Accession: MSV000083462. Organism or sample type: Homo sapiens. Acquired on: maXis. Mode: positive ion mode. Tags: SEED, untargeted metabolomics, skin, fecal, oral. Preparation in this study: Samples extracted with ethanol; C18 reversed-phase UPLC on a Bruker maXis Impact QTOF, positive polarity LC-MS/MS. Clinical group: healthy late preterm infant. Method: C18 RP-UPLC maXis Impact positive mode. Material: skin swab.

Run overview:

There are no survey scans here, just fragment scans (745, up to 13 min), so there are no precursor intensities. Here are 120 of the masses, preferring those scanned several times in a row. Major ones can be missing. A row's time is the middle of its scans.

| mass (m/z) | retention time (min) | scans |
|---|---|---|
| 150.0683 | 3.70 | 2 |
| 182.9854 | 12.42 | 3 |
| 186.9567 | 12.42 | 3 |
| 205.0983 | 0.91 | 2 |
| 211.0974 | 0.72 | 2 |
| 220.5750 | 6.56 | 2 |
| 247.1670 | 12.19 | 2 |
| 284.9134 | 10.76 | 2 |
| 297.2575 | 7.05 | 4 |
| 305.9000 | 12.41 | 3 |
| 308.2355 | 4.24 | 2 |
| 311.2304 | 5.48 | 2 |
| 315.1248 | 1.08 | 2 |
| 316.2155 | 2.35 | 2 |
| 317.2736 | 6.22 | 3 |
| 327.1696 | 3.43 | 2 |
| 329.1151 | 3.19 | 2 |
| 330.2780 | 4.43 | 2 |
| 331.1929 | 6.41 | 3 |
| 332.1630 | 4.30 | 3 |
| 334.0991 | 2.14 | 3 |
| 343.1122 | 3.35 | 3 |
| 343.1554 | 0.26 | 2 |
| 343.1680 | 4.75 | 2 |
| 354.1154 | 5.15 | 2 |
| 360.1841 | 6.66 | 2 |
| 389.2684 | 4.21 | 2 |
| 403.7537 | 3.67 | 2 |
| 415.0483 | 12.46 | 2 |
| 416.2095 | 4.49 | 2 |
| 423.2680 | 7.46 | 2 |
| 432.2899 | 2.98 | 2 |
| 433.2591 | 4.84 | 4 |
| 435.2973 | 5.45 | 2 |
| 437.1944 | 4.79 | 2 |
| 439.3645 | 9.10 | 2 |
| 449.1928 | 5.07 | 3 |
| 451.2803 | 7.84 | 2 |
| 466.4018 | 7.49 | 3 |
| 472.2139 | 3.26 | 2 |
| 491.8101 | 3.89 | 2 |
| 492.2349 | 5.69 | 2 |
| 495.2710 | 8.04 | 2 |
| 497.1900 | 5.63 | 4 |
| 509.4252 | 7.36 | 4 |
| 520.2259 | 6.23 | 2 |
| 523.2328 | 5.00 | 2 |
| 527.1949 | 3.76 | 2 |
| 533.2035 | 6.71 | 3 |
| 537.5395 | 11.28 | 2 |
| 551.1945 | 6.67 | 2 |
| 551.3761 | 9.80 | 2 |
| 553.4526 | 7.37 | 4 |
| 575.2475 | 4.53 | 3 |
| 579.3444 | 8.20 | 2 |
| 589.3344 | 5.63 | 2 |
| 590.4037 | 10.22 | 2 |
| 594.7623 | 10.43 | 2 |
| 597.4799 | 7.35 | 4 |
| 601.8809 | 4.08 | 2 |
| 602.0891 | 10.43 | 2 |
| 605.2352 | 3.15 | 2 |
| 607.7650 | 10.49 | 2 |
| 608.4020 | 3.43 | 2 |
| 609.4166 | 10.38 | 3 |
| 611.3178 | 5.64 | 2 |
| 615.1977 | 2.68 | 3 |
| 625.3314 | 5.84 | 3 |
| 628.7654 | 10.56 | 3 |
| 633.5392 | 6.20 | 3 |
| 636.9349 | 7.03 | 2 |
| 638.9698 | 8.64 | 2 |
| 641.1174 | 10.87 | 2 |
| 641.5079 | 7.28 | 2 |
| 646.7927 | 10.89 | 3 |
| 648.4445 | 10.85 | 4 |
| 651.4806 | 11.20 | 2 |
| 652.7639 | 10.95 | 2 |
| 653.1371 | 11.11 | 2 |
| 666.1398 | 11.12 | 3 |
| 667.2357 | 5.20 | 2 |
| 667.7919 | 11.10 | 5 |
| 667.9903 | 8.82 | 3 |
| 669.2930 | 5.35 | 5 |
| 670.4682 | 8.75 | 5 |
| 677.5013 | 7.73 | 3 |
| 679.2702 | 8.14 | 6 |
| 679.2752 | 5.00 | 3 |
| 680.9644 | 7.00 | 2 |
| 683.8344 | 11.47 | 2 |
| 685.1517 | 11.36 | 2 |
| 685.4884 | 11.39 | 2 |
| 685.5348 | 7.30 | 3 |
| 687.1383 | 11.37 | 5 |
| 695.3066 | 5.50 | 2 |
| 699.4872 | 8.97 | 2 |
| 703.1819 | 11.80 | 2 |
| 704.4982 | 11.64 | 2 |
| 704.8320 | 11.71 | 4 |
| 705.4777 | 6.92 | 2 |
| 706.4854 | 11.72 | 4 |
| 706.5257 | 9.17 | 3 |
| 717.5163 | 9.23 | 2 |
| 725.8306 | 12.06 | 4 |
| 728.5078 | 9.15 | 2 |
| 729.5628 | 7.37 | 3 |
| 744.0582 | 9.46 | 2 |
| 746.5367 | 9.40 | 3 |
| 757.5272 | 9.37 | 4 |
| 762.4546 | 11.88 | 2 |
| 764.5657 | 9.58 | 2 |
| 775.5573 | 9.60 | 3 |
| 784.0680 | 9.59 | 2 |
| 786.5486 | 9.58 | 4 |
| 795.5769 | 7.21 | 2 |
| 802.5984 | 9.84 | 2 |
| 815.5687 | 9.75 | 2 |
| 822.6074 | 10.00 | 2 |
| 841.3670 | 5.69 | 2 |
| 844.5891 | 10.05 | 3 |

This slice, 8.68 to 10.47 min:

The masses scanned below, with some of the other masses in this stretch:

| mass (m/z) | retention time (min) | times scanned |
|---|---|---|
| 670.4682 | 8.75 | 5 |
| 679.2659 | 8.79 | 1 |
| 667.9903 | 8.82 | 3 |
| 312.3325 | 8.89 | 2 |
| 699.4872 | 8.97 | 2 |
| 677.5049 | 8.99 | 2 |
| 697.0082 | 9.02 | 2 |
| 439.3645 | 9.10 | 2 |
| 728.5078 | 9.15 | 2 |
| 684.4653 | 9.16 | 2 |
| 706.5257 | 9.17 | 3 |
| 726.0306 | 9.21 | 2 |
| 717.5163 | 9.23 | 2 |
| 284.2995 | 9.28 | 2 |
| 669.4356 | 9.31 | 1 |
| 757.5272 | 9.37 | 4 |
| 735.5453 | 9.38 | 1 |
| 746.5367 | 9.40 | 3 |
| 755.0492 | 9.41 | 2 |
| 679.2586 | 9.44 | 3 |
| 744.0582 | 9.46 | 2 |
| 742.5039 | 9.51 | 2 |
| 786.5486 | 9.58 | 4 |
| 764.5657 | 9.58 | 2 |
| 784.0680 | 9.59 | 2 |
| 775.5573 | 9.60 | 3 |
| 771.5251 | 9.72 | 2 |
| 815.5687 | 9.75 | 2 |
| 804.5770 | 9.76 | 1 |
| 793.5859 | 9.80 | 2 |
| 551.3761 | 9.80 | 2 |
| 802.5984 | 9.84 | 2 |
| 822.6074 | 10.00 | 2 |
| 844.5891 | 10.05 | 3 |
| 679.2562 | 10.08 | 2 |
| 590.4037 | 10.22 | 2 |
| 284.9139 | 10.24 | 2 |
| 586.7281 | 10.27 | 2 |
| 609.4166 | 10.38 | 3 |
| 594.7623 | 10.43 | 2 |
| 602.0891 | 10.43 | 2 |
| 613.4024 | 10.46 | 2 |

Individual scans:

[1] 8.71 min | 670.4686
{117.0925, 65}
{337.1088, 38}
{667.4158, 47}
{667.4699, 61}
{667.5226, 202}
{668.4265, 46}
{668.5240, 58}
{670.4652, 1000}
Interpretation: Tentative composition C38H65NNaO7+. Another ion of the same compound would help confirm this.

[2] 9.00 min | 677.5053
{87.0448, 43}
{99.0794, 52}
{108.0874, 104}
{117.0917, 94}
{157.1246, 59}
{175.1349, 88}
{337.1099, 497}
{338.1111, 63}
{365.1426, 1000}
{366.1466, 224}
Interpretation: Tentative composition C37H70N2NaO7+. A better scan would help confirm this.

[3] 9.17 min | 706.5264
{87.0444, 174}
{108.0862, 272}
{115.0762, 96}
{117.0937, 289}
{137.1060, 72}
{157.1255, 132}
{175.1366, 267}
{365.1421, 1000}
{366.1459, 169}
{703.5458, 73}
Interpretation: Tentative composition C41H73NO6P+. Another ion of the same compound would help confirm this.

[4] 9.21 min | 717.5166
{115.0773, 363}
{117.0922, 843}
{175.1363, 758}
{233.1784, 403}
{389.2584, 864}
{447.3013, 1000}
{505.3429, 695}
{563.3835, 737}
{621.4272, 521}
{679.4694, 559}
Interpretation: Low-mass fragments fit 115.0773 C6H11O2+. No confident formula. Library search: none.

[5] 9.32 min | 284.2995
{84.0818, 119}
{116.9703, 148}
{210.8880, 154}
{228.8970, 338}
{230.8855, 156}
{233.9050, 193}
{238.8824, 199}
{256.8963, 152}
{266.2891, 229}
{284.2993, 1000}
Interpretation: Reads as inorganic or metal-containing ion. A better scan would help confirm this.

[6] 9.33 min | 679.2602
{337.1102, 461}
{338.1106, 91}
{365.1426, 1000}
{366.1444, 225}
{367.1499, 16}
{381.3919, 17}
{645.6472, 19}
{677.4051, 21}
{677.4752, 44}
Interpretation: Tentative formulas, best first: C33H43O15+ 0.30. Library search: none.

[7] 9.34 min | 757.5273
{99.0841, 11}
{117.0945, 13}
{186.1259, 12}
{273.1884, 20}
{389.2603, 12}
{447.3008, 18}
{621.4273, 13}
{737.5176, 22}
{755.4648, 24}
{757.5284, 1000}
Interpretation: Tentative composition C42H75N2NaO6P+. Another ion of the same compound would help confirm this.
Annotated peaks: 273.1884 C18H25O2+; 757.5284 precursor

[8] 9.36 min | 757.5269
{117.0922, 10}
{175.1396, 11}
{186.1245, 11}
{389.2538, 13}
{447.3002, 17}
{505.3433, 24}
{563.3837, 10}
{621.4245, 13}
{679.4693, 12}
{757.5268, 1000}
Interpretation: Tentative composition C42H75N2NaO6P+. Another ion of the same compound would help confirm this.
Annotated peaks: 117.0922 C6H13O2+; 186.1245 C11H17NNa+; 757.5268 precursor

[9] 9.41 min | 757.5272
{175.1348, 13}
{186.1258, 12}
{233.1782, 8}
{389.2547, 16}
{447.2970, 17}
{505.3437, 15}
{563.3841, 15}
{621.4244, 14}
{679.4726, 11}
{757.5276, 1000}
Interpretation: Tentative composition C42H75N2NaO6P+. Another ion of the same compound would help confirm this.
Annotated peaks: 186.1258 C11H17NNa+; 757.5276 precursor

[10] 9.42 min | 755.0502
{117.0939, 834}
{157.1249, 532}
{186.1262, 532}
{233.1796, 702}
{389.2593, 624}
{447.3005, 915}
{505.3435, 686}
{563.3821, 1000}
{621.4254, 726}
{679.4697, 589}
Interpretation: No confident formula. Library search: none.

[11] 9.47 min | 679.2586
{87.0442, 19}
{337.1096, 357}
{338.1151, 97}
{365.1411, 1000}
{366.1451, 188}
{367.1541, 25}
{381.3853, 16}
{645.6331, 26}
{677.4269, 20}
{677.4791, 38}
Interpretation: Tentative formulas, best first: C33H43O15+ 0.34. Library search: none.

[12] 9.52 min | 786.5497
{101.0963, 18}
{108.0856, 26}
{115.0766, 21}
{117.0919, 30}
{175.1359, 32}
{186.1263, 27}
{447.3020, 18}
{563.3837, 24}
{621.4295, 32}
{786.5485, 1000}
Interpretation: A weak lead: PC O-36:6, C44H78NO7P, [M+Na]+. Another ion of the same compound would help confirm this.
Annotated peaks: 101.0963 C6H13O+; 115.0766 C6H11O2+; 117.0919 C6H13O2+; 786.5485 precursor

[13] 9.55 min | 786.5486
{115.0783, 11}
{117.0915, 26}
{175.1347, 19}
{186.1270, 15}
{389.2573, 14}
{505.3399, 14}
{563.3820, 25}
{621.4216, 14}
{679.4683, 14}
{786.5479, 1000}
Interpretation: A weak lead: PC O-36:6, C44H78NO7P, [M+Na]+. Another ion of the same compound would help confirm this.
Annotated peaks: 117.0915 C6H13O2+; 175.1347 C9H19O3+; 786.5479 precursor

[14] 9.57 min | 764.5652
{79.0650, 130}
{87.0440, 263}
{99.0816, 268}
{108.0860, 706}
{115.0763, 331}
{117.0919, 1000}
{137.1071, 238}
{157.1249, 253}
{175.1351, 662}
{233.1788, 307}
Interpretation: Comes out with scan 12, and the two masses fit one molecule, C44H78NO7P, as [M+Na]+ there and [M+H]+ here. A weak lead: PC O-36:6, C44H78NO7P, [M+H]+. A better scan would help confirm this.
Annotated peaks: 87.0440 C4H7O2+; 99.0816 C6H11O+; 115.0763 C6H11O2+; 117.0919 C6H13O2+

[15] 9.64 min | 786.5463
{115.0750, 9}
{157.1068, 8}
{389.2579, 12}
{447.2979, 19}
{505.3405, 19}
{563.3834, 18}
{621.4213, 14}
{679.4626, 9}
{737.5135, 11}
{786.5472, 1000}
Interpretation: Likely the lipid PC O-36:6 (C44H78NO7P, [M+Na]+). Another ion of the same compound would help confirm this.
Annotated peaks: 115.0750 C6H11O2+; 621.4213 C34H63NaO6P+; 786.5472 precursor

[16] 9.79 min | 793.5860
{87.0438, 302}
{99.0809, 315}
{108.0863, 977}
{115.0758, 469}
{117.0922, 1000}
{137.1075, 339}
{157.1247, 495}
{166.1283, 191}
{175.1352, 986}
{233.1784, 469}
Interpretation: Low-mass fragments fit 87.0438 C4H7O2+. No confident formula. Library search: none.

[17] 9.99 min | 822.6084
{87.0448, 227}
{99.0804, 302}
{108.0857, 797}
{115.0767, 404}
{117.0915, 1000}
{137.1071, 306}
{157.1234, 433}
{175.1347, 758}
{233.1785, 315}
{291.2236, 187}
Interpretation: Low-mass fragments fit 87.0448 C4H7O2+. No confident formula. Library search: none.

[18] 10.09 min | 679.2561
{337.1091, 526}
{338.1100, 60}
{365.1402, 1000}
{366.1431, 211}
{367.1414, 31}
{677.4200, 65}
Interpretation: Tentative formulas, best first: C33H43O15+ 0.16; C40H39O10+ 0.09. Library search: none.

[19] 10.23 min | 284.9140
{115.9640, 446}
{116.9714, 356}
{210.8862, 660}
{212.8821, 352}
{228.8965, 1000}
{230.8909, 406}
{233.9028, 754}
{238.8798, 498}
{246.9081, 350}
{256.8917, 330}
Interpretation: Reads as inorganic or metal-containing ion.

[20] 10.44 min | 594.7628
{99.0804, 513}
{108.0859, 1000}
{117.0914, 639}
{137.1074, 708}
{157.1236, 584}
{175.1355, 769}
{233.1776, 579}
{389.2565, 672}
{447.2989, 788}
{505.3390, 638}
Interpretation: No confident formula. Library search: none.

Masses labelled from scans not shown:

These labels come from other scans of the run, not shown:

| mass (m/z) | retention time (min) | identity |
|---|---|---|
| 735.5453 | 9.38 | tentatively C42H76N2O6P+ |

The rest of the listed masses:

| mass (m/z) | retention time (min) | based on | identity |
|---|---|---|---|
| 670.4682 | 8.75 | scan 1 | tentatively C38H65NNaO7+ |
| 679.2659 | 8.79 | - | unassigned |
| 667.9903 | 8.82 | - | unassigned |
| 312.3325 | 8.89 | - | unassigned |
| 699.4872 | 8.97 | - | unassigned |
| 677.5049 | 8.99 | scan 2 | tentatively C37H70N2NaO7+ |
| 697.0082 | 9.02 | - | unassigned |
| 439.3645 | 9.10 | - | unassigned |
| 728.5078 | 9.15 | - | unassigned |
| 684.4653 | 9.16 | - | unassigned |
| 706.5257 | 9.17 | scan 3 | tentatively C41H73NO6P+ |
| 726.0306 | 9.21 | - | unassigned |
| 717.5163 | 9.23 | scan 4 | unassigned |
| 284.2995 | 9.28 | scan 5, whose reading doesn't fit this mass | unassigned |
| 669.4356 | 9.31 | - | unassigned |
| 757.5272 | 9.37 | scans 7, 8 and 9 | tentatively C42H75N2NaO6P+ |
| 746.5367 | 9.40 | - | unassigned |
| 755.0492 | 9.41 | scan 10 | unassigned |
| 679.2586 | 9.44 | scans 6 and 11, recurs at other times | unassigned (perhaps background, or a peak's tail) |
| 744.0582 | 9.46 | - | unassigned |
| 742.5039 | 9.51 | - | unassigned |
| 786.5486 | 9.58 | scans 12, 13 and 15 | likely PC O-36:6, C44H78NO7P [M+Na]+ |
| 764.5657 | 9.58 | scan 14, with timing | probably [M+H]+ of the molecule that gives 786.5486 (likely PC O-36:6) |
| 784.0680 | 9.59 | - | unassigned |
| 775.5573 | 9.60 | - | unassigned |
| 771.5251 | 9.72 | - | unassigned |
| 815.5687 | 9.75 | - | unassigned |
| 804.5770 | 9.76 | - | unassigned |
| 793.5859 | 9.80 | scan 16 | unassigned |
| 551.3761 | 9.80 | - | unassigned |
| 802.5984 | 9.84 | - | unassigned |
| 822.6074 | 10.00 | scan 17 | unassigned |
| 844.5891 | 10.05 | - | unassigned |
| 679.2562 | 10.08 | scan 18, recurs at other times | unassigned (perhaps background, or a peak's tail) |
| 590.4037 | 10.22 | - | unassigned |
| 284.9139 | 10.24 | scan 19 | probably an inorganic or metal-containing ion |
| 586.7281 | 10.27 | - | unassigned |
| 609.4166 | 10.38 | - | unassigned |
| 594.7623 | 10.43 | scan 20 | unassigned |
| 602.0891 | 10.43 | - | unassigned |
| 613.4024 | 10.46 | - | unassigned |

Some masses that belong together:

- At 9.58 min, 2 masses probably come from one molecule, likely PC O-36:6 (C44H78NO7P): 786.5486 [M+Na]+ and 764.5657 [M+H]+.